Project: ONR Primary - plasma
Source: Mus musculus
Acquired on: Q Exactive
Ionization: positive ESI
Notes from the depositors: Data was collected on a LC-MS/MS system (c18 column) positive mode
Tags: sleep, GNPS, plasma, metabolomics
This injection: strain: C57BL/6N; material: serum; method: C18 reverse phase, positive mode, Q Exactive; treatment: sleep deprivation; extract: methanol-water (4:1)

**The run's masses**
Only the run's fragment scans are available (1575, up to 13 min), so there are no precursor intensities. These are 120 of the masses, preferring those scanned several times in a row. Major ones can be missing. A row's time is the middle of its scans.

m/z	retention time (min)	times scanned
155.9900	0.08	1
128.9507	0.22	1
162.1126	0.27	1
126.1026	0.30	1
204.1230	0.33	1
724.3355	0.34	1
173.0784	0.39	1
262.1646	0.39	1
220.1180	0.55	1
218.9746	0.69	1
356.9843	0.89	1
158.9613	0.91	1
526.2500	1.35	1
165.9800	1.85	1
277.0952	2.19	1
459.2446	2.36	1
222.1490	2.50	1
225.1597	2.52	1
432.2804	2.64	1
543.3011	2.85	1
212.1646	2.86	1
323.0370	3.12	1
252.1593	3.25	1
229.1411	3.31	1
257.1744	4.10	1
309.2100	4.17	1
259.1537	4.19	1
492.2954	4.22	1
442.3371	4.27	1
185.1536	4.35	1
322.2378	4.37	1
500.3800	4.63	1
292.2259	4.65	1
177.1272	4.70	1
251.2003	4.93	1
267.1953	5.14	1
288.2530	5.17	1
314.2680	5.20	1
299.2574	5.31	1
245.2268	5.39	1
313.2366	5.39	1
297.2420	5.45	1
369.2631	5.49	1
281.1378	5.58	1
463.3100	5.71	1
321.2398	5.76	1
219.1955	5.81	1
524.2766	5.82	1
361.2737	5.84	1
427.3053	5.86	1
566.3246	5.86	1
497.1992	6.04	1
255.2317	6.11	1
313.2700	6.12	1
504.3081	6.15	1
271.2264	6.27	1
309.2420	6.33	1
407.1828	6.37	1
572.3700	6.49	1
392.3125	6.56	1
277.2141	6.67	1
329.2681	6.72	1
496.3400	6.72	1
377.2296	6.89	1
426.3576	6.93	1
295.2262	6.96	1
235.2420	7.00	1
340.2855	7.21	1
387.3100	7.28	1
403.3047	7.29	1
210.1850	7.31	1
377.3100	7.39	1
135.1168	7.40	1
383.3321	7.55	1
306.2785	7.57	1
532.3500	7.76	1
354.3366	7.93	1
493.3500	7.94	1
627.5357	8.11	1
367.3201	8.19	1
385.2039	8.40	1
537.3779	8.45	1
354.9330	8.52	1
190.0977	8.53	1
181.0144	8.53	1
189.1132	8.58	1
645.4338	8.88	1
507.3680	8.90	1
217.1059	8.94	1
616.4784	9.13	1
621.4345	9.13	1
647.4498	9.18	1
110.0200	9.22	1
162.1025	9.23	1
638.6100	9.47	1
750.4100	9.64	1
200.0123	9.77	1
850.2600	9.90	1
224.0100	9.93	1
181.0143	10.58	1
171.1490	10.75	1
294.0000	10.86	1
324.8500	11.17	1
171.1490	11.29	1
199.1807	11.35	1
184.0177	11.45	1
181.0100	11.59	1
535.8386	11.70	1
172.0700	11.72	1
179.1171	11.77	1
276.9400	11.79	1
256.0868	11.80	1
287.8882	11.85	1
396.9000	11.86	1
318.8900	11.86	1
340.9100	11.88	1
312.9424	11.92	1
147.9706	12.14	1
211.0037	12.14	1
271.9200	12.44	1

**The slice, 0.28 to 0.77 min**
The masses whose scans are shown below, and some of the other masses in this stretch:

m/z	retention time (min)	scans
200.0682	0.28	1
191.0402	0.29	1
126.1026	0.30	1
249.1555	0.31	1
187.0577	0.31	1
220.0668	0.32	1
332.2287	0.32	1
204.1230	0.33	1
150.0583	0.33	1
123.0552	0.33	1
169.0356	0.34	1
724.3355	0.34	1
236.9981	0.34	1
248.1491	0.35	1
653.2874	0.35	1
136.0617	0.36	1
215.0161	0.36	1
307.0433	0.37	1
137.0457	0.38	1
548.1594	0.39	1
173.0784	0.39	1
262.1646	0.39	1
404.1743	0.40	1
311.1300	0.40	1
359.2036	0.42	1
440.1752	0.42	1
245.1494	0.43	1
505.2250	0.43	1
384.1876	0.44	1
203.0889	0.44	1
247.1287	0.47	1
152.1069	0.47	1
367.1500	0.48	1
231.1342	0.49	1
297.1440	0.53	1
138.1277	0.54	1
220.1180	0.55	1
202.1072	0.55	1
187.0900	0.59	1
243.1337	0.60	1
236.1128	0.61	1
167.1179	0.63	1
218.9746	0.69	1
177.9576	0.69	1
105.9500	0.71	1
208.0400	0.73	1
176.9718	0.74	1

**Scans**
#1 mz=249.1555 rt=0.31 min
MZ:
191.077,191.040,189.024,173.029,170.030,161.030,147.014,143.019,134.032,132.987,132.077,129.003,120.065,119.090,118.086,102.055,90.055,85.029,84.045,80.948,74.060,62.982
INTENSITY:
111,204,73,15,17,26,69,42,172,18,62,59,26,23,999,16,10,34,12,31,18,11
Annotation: Best ion formula, uncertain: C9H21N4O4+. This ion alone may not settle the call. Estimated probability 0.78.
Peaks: m/z 191.077 C5H11N4O4+ (loss of C4H10) | m/z 132.077 C4H10N3O2+ | m/z 118.086 C5H12NO2+

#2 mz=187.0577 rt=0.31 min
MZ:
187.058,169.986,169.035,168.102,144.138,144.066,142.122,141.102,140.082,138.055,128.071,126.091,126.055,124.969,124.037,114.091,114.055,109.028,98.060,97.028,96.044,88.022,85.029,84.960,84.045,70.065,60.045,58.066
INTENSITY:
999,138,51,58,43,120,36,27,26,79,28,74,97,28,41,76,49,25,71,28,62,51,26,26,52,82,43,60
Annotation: Low-mass fragments fit 114.055 C5H8NO2+, 96.044 C5H6NO+, 84.045 C4H6NO+. Commonly read as 84.045 (glutamate or glutamine fragment), though other structures fit.

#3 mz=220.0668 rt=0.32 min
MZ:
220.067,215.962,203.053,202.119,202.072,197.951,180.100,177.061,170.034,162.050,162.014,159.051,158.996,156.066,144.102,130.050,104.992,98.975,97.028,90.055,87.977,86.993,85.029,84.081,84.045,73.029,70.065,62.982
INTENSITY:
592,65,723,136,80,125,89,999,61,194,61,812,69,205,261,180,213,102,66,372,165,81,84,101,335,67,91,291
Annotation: Losses from the precursor: HNCO to 177.061.

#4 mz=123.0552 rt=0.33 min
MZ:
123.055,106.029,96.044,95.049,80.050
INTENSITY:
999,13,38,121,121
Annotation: C6H6N2O, seen as [M+H]+; assigned to Nicotinamide, NC(=O)c1cccnc1. Estimated probability 0.93. Likely class: Pyridines and derivatives.
Peaks: m/z 123.055 C6H7N2O+ (precursor) | m/z 106.029 C6H4NO+ (loss of NH3) | m/z 96.044 C5H6NO+ (loss of HCN) | m/z 80.050 C5H6N+ (loss of HNCO)
Possible structures for C6H6N2O [M+H]+ (probability): Nicotinamide, NC(=O)c1cccnc1 93% | something else 7%

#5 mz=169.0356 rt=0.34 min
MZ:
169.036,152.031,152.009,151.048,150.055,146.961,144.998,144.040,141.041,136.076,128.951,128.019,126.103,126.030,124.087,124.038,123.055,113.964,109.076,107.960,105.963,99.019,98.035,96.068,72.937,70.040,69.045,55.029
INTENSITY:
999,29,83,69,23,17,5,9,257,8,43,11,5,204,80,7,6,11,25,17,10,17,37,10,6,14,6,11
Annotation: Likely Uric acid, O=c1[nH]c(=O)c2[nH]c(O)nc2[nH]1 (C5H4N4O3, [M+H]+). Estimated probability 0.83. Likely class: Imidazopyrimidines.
Peaks: m/z 169.036 C5H5N4O3+ (precursor) | m/z 141.041 C4H5N4O2+ (loss of CO) | m/z 126.030 C4H4N3O2+ (loss of HNCO) | m/z 99.019 C3H3N2O2+ (loss of C2H2N2O) | m/z 98.035 C3H4N3O+ (loss of C2HNO2) | m/z 55.029 C2H3N2+
Possible structures for C5H4N4O3 [M+H]+ (probability): Uric acid, O=c1[nH]c(=O)c2[nH]c(O)nc2[nH]1 83% | 2,4-dihydro-1H-pyrazolo[4,3-d]pyrimidine-3,5,7-trione, O=c1[nH]c(=O)c2[nH][nH]c(=O)c2[nH]1 4% | something else 13%

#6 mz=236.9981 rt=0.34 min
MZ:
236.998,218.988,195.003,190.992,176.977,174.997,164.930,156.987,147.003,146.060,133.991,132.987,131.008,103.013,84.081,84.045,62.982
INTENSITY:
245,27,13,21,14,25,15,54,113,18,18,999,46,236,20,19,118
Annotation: Reads as inorganic or metal-containing ion. Estimated probability 0.80.

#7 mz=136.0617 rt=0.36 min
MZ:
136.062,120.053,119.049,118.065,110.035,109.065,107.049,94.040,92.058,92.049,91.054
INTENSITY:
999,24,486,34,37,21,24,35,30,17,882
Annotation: Composition C5H6N5+; not identified further.

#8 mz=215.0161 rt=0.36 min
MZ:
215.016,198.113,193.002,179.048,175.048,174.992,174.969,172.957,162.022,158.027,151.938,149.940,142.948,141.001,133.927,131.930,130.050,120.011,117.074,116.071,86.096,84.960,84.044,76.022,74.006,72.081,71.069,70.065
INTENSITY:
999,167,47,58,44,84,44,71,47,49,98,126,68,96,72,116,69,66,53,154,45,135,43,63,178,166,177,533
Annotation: Unassigned.

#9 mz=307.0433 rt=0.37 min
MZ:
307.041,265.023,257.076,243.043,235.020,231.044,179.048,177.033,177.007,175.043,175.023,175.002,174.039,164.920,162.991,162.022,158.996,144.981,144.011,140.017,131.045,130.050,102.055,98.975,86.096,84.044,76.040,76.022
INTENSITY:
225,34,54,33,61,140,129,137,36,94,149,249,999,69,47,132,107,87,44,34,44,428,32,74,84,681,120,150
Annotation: Losses from the precursor: C5H8O4 to 175.002. Low-mass fragments fit 130.050 C5H8NO3+, 86.096 C5H12N+, 84.044 C4H6NO+, 76.040 C2H6NO2+. Commonly read as 84.044 (glutamate or glutamine fragment), though other structures fit.

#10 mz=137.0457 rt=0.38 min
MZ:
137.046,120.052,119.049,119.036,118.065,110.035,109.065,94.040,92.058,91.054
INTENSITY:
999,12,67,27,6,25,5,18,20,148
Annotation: Composition C5H5N4O+; not identified further.

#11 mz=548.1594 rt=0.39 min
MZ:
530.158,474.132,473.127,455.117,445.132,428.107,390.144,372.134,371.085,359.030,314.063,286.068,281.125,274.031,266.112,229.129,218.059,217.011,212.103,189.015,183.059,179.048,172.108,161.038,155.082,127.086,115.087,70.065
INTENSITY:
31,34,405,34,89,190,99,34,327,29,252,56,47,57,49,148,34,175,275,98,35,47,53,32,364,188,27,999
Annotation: Best ion formula, uncertain: C19H30N7O8S2+. Estimated probability 0.62.
Peaks: m/z 473.127 C17H25N6O6S2+ (loss of C2H5NO2) | m/z 445.132 C16H25N6O5S2+ | m/z 390.144 C14H24N5O6S+ | m/z 371.085 C14H19N4O4S2+ | m/z 229.129 C9H17N4O3+ | m/z 212.103 C9H14N3O3+ | m/z 172.108 C7H14N3O2+ | m/z 155.082 C7H11N2O2+ | m/z 127.086 C6H11N2O+ | m/z 70.065 C4H8N+

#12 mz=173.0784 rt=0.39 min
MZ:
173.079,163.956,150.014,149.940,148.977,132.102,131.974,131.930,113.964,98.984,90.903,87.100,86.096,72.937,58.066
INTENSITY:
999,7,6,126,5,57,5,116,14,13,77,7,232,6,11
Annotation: Unassigned.

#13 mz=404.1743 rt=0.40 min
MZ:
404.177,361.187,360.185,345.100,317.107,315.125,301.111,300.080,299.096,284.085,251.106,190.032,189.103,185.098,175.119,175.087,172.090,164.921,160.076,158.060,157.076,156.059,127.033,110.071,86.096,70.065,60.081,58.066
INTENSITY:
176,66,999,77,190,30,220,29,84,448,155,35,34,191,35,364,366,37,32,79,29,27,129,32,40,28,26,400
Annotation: Losses from the precursor: CO2 to 360.185. Low-mass fragments fit 58.066 C3H8N+.

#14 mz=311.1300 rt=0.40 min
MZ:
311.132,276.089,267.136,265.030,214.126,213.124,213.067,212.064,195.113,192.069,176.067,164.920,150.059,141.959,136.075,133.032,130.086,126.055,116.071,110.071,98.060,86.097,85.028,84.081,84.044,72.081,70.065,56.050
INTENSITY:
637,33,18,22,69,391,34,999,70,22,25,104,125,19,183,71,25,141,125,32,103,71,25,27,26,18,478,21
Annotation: Low-mass fragments fit 98.060 C5H8NO+, 86.097 C5H12N+, 70.065 C4H8N+. Commonly read as 70.065 (proline immonium), though other structures fit.

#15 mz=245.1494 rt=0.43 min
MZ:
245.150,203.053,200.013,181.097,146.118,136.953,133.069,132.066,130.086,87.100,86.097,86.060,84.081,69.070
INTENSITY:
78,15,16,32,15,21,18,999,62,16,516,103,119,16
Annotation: Tentatively CC(C)CC(N)C(=O)N1CC(O)CC1C(=O)O or a related isomer (C11H20N2O4, [M+H]+). Estimated probability 0.70. Likely class: Carboxylic acids and derivatives.
Peaks: m/z 245.150 C11H21N2O4+ (precursor) | m/z 132.066 C5H10NO3+ | m/z 130.086 C6H12NO2+ | m/z 86.097 C5H12N+ | m/z 86.060 C4H8NO+ | m/z 84.081 C5H10N+

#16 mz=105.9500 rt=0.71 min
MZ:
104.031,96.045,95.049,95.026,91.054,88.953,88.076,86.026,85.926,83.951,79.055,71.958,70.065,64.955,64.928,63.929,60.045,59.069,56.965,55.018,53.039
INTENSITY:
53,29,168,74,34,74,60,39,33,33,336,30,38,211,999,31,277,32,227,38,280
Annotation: Reads as inorganic or metal-containing ion. A better scan would help confirm this. Estimated probability 0.78.

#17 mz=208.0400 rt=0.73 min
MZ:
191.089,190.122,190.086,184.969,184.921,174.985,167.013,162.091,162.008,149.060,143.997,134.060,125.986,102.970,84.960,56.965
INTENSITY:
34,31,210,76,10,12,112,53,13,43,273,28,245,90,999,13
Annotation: Reads as inorganic or metal-containing ion. Estimated probability 0.80.

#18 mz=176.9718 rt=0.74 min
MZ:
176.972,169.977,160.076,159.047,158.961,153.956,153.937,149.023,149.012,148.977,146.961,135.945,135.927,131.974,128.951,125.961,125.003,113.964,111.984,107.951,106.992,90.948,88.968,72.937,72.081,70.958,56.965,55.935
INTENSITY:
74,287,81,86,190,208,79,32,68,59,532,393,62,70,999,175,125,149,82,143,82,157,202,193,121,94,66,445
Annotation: Reads as inorganic or metal-containing ion. Estimated probability 0.80.

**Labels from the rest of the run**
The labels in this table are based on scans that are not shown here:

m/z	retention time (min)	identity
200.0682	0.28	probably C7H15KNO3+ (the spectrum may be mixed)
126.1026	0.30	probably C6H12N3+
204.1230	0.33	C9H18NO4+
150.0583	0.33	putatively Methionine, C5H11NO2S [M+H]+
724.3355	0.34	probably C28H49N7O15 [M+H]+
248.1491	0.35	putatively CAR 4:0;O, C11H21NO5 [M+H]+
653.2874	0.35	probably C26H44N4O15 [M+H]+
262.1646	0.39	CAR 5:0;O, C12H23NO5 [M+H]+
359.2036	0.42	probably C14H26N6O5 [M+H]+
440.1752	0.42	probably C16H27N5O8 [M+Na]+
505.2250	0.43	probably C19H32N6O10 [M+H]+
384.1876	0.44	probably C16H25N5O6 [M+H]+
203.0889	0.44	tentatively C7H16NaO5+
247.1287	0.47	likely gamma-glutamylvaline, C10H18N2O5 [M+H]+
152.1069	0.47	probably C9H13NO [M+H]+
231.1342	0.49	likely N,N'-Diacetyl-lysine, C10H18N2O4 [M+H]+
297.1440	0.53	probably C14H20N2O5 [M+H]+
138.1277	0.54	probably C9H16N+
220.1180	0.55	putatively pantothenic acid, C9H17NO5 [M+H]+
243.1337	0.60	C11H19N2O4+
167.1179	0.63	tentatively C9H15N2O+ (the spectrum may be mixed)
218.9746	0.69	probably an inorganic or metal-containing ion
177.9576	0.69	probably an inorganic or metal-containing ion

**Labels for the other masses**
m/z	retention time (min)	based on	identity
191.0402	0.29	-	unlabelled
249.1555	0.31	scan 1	tentatively C9H21N4O4+
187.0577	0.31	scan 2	unlabelled
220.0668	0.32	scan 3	unlabelled
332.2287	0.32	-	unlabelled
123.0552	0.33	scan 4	Nicotinamide, C6H6N2O [M+H]+
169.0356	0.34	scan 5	likely Uric acid, C5H4N4O3 [M+H]+
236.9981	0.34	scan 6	probably an inorganic or metal-containing ion
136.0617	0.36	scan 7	probably C5H6N5+
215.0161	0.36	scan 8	unlabelled
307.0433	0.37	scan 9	unlabelled
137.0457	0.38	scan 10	probably C5H5N4O+
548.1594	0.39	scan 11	tentatively C19H30N7O8S2+
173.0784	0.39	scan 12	unlabelled
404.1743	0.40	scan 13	unlabelled
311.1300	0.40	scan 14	unlabelled
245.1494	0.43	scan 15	tentatively CC(C)CC(N)C(=O)N1CC(O)CC1C(=O)O or an isomer, C11H20N2O4 [M+H]+
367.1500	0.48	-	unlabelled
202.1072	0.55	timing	probably [M+H-H2O]+ of the molecule that gives 220.1180 (putatively pantothenic acid)
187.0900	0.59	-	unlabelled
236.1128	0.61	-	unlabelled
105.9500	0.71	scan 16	probably an inorganic or metal-containing ion
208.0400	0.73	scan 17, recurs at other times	probably an inorganic or metal-containing ion (perhaps background, or a peak's tail)
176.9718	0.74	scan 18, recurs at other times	probably an inorganic or metal-containing ion (perhaps background, or a peak's tail)

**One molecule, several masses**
- At 0.55 min, 2 masses probably come from one molecule, putatively pantothenic acid (C9H17NO5): 220.1180 [M+H]+ and 202.1072 [M+H-H2O]+.